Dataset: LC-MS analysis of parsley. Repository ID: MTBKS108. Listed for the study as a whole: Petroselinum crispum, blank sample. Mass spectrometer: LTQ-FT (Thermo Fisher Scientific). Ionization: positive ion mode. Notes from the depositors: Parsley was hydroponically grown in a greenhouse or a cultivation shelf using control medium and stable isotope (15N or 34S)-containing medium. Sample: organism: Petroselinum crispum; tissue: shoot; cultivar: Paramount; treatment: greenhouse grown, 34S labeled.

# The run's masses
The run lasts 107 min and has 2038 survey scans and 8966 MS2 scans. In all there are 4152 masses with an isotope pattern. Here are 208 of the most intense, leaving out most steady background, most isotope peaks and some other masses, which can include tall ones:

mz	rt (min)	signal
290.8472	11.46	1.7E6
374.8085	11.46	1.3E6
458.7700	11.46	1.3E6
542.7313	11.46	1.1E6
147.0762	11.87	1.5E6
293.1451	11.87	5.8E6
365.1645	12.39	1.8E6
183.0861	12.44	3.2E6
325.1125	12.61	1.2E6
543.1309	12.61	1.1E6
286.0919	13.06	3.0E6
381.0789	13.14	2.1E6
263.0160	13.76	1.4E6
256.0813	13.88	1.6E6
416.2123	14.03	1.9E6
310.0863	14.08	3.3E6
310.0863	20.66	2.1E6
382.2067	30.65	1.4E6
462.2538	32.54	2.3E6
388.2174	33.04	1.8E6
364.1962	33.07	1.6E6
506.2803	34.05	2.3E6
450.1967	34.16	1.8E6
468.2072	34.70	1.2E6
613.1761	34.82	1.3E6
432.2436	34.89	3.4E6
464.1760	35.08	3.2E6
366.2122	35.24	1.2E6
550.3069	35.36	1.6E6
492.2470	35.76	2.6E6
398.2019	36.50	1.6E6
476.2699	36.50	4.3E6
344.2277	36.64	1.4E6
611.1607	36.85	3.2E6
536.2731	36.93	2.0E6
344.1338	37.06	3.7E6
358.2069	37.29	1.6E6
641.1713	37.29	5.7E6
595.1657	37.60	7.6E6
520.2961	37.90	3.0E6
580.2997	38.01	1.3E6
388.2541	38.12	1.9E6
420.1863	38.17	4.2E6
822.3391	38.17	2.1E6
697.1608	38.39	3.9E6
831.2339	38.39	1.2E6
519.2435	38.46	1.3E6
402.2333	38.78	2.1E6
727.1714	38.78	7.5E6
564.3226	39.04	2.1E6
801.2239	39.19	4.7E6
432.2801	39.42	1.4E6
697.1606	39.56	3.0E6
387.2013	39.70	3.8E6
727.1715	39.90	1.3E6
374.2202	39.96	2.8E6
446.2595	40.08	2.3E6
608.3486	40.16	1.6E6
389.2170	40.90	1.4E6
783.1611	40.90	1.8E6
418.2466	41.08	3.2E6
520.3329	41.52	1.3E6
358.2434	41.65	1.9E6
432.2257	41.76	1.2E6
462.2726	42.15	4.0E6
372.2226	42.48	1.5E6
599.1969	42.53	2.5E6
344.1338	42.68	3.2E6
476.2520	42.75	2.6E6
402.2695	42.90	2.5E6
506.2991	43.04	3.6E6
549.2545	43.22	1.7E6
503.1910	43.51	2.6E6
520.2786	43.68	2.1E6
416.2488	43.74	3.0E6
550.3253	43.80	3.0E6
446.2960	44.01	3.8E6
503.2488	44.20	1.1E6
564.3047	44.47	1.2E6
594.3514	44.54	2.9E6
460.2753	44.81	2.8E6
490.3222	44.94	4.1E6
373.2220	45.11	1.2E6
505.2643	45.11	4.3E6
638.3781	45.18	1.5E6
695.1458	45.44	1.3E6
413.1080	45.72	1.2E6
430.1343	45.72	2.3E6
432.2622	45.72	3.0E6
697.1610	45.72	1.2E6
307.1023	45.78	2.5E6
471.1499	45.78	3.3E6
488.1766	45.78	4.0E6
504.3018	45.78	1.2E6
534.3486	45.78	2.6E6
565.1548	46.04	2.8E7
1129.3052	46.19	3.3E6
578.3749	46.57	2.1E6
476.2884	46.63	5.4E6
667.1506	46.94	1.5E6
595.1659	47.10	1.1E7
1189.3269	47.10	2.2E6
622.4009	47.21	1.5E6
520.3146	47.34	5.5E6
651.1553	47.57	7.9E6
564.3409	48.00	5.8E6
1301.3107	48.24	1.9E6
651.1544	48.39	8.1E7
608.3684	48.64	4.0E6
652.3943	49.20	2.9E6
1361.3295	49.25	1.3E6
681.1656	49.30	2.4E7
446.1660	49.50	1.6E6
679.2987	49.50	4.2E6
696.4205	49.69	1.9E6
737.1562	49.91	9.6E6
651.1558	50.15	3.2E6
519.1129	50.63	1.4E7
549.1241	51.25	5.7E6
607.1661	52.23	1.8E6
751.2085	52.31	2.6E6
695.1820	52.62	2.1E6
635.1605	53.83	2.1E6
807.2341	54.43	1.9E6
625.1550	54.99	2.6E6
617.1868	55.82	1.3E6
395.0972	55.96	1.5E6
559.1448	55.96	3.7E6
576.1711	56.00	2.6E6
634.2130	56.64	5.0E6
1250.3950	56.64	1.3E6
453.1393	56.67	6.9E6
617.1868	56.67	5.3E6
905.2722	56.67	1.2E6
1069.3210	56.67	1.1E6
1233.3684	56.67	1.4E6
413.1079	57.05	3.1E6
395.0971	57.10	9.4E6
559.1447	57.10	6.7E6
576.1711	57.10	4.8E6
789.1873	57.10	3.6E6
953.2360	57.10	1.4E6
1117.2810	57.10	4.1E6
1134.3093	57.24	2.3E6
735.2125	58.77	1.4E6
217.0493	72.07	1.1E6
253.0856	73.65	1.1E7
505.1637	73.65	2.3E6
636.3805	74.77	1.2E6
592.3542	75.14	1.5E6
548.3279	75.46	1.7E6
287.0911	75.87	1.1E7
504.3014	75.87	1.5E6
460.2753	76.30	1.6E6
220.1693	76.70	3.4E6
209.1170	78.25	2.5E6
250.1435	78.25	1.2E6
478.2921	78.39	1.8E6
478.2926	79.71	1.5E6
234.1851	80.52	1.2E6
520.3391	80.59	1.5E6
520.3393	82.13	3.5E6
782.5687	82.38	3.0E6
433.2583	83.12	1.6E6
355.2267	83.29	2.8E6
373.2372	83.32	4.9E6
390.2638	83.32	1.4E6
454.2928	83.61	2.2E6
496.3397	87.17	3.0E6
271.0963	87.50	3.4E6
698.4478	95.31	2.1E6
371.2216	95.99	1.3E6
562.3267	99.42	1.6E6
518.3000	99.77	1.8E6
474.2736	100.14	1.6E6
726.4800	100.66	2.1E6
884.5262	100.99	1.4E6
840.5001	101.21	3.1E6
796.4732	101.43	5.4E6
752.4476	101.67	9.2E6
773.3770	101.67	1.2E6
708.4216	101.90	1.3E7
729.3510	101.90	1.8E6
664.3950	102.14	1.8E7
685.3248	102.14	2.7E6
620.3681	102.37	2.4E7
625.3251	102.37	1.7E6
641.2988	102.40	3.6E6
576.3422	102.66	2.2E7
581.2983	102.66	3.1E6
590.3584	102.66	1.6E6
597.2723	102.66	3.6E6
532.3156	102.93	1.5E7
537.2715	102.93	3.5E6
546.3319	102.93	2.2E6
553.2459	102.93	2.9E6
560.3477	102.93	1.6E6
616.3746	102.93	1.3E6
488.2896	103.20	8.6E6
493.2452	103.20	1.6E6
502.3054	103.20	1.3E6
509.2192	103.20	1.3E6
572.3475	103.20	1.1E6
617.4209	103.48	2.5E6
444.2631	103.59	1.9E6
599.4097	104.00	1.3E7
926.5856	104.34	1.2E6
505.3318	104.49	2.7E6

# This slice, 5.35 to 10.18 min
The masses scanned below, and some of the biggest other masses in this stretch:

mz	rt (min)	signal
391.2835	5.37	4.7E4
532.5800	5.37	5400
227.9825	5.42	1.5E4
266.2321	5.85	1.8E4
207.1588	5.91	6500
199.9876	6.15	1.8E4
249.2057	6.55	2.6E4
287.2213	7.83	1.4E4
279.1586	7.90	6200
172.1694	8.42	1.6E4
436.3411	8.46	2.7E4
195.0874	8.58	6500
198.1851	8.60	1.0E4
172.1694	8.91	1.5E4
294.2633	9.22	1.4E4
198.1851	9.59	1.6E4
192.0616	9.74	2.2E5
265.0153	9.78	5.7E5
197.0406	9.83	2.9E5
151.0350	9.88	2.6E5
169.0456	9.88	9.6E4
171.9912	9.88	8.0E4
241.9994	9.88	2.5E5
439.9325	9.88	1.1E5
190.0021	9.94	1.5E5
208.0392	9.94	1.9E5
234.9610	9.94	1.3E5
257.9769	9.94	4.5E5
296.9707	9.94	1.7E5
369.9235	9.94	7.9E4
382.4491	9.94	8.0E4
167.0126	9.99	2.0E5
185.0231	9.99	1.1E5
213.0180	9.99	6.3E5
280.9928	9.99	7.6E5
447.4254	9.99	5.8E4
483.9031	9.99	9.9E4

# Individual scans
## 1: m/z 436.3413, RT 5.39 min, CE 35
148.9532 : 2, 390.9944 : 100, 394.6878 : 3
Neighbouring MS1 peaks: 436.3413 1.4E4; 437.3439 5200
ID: Ion formula probably C26H46NO4+. Much of the strong signal is not assigned to this ion.

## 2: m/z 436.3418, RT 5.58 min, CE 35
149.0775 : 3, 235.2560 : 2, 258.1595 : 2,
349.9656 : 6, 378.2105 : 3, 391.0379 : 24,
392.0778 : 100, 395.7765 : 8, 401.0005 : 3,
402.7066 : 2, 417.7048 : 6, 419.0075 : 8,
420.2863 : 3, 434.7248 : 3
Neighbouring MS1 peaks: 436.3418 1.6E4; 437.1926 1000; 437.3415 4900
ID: Ion formula probably C26H46NO4+. A better scan would help confirm this. Much of the strong signal is not assigned to this ion.

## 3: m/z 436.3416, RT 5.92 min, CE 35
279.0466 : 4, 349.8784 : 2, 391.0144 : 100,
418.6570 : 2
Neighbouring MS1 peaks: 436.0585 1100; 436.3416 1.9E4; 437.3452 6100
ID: Ion formula probably C26H46NO4+. Much of the strong signal is not assigned to this ion.

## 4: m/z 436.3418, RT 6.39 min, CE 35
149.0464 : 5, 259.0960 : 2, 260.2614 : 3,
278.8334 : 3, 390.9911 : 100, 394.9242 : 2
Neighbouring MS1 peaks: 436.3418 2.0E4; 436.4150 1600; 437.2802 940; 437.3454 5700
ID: Ion formula probably C26H46NO4+. Much of the strong signal is not assigned to this ion.

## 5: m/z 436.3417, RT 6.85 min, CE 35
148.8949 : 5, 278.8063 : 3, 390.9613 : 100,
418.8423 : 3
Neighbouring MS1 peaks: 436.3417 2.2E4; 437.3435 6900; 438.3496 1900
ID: Ion formula probably C26H46NO4+. Much of the strong signal is not assigned to this ion.

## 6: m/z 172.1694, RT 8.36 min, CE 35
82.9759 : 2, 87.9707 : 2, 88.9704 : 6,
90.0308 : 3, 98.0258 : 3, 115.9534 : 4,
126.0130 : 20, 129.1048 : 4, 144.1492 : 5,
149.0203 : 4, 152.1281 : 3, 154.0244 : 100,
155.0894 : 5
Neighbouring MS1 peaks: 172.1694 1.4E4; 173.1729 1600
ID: Ion formula probably C10H22NO+. Much of the strong signal is not assigned to this ion.

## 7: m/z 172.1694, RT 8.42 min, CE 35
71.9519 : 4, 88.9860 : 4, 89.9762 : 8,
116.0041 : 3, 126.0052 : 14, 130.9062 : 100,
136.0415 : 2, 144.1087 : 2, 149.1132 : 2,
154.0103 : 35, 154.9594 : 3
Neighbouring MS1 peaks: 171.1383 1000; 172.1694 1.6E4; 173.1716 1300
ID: Ion formula probably C10H22NO+. Much of the strong signal is not assigned to this ion.

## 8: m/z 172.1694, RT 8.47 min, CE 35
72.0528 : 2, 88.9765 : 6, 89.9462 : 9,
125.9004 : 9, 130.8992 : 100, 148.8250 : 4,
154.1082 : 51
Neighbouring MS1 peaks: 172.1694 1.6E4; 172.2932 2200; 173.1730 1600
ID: Ion formula probably C10H22NO+. Much of the strong signal is not assigned to this ion.

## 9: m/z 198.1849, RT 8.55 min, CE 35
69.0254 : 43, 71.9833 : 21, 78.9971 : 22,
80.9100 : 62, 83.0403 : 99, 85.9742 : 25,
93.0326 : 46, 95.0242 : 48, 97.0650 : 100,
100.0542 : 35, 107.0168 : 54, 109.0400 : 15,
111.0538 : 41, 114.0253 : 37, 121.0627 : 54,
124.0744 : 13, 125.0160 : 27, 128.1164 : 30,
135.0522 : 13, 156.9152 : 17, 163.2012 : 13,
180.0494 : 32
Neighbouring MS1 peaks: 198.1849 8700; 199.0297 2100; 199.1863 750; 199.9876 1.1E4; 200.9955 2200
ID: Ion formula probably C12H24NO+. Much of the strong signal is not assigned to this ion.

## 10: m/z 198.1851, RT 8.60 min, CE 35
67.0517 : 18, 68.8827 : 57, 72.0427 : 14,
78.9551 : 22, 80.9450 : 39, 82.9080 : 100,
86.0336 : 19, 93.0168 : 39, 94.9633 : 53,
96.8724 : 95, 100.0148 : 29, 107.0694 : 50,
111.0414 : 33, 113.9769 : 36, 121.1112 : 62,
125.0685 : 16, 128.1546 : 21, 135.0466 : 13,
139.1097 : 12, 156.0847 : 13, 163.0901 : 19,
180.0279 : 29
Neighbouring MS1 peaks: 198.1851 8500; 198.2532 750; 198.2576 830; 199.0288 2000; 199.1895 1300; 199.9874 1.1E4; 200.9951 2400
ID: Ion formula probably C12H24NO+. A better scan would help confirm this. Much of the strong signal is not assigned to this ion.

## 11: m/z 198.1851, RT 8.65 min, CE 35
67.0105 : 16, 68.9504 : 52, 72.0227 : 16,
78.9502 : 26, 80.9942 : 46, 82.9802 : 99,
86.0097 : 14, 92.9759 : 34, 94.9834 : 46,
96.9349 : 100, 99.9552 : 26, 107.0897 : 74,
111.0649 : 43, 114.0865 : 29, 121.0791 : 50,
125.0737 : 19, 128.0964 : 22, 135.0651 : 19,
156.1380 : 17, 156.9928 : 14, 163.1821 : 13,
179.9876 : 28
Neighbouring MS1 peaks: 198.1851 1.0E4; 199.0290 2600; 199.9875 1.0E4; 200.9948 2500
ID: Ion formula probably C12H24NO+. Much of the strong signal is not assigned to this ion.

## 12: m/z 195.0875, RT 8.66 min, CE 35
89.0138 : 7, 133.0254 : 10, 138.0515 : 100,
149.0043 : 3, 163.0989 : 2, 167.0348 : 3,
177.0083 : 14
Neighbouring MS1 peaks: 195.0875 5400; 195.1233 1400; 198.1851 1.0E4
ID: Ion formula probably C8H11N4O2+. Much of the strong signal is not assigned to this ion.

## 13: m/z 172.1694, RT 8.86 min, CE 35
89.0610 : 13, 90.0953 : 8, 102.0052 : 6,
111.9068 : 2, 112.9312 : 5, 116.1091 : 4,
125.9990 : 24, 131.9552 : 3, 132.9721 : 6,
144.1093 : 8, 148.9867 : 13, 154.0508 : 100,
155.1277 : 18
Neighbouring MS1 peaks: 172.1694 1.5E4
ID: Ion formula probably C10H22NO+. A better scan would help confirm this. Much of the strong signal is not assigned to this ion.

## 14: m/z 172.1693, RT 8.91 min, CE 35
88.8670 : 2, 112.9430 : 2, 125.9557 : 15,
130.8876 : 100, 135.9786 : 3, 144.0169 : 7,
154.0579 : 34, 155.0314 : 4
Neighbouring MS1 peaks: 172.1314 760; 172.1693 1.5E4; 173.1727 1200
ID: Ion formula probably C10H22NO+. Much of the strong signal is not assigned to this ion.

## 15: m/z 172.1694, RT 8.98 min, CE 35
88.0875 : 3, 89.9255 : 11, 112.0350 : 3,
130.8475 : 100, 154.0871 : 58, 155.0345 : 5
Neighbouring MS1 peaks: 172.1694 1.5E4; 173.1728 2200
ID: Ion formula probably C10H22NO+. Much of the strong signal is not assigned to this ion.

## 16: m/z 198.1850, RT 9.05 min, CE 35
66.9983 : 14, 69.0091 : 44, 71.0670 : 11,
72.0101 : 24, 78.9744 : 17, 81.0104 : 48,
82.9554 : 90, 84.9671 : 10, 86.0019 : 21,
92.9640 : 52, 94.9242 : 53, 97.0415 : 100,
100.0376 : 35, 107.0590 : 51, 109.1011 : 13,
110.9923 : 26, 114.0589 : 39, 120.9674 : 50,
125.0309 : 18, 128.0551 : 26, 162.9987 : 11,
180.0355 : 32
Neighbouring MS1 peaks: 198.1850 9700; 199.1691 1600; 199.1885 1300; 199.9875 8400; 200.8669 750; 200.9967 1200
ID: Ion formula probably C12H24NO+. Much of the strong signal is not assigned to this ion.

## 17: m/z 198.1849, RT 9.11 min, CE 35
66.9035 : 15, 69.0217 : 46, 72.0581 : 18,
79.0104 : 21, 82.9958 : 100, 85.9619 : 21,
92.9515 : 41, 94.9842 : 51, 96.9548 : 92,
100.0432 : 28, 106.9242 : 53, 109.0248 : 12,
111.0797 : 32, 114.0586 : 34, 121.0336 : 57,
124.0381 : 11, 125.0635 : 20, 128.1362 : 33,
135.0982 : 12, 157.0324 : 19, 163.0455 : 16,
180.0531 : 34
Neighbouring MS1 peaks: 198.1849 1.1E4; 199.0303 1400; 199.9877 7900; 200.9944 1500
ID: Ion formula probably C12H24NO+. Much of the strong signal is not assigned to this ion.

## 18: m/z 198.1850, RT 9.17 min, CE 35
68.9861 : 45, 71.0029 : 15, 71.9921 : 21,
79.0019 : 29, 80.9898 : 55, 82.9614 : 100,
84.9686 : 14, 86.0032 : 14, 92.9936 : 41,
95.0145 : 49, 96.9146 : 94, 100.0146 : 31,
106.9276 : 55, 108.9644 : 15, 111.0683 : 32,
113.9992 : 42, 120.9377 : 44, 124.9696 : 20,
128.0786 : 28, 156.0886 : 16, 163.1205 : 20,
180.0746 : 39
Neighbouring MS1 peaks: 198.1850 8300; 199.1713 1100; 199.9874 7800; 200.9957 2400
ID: Ion formula probably C12H24NO+. Much of the strong signal is not assigned to this ion.

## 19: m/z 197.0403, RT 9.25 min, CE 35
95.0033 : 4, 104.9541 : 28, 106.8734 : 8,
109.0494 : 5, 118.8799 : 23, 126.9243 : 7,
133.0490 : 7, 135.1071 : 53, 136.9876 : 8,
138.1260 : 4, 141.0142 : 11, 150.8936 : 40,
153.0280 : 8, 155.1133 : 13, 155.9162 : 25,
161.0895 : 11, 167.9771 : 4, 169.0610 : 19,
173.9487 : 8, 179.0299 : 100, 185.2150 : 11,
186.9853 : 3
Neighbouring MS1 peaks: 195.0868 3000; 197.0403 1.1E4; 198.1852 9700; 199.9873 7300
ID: Neutral losses: H2O to 179.0299.

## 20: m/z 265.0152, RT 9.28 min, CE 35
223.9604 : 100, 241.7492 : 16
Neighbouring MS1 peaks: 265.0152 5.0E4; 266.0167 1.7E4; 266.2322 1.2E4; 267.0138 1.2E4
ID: Reads as inorganic or metal-containing ion. A better scan would help confirm this. Estimated probability 0.78.

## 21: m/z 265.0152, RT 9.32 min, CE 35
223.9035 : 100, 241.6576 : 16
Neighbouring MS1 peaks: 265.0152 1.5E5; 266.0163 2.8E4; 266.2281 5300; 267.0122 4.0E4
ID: Reads as inorganic or metal-containing ion. A better scan would help confirm this. Estimated probability 0.78.

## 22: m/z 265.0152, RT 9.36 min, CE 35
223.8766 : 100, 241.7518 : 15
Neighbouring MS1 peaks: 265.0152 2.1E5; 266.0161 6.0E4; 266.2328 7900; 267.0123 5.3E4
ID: Reads as inorganic or metal-containing ion. A better scan would help confirm this. Estimated probability 0.78.

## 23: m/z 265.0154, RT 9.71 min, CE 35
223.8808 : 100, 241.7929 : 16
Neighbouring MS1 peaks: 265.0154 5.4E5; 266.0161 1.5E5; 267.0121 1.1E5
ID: Reads as inorganic or metal-containing ion. Estimated probability 0.80.

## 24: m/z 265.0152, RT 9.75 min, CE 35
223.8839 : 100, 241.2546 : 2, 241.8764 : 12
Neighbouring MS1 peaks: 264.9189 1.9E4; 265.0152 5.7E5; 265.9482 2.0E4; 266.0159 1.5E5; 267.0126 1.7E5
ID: Reads as inorganic or metal-containing ion. A better scan would help confirm this. Estimated probability 0.78.

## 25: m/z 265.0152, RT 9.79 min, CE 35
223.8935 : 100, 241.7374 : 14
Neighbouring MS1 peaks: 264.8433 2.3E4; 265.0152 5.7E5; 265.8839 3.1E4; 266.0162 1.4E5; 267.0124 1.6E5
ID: Reads as inorganic or metal-containing ion. A better scan would help confirm this. Estimated probability 0.78.

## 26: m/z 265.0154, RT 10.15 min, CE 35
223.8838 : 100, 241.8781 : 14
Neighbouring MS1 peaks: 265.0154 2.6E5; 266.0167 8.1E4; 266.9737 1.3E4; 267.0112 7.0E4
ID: Reads as inorganic or metal-containing ion. Estimated probability 0.65.

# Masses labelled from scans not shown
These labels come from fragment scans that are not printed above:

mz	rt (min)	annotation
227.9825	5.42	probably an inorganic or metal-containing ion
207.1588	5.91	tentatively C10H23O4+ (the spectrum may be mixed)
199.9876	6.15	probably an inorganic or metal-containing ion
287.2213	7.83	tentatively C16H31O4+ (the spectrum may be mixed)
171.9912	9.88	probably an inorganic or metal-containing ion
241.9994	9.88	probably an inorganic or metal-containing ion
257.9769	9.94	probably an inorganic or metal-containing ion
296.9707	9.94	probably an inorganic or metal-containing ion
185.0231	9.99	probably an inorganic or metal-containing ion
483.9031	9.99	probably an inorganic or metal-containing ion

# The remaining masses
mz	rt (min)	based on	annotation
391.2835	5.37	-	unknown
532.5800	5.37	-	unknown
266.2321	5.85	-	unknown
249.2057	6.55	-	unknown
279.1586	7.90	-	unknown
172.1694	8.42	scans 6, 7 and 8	tentatively C10H22NO+ (the spectrum may be mixed)
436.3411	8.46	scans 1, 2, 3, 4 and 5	tentatively C26H46NO4+ (the spectrum may be mixed)
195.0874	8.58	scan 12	tentatively C8H11N4O2+ (the spectrum may be mixed)
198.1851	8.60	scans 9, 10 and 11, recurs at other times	tentatively C12H24NO+ (the spectrum may be mixed) (perhaps background, or a peak's tail)
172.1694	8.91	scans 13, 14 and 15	tentatively C10H22NO+ (the spectrum may be mixed)
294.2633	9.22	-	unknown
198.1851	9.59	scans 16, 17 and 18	tentatively C12H24NO+ (the spectrum may be mixed)
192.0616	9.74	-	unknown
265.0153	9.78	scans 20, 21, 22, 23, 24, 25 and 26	probably an inorganic or metal-containing ion
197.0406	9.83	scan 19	unknown
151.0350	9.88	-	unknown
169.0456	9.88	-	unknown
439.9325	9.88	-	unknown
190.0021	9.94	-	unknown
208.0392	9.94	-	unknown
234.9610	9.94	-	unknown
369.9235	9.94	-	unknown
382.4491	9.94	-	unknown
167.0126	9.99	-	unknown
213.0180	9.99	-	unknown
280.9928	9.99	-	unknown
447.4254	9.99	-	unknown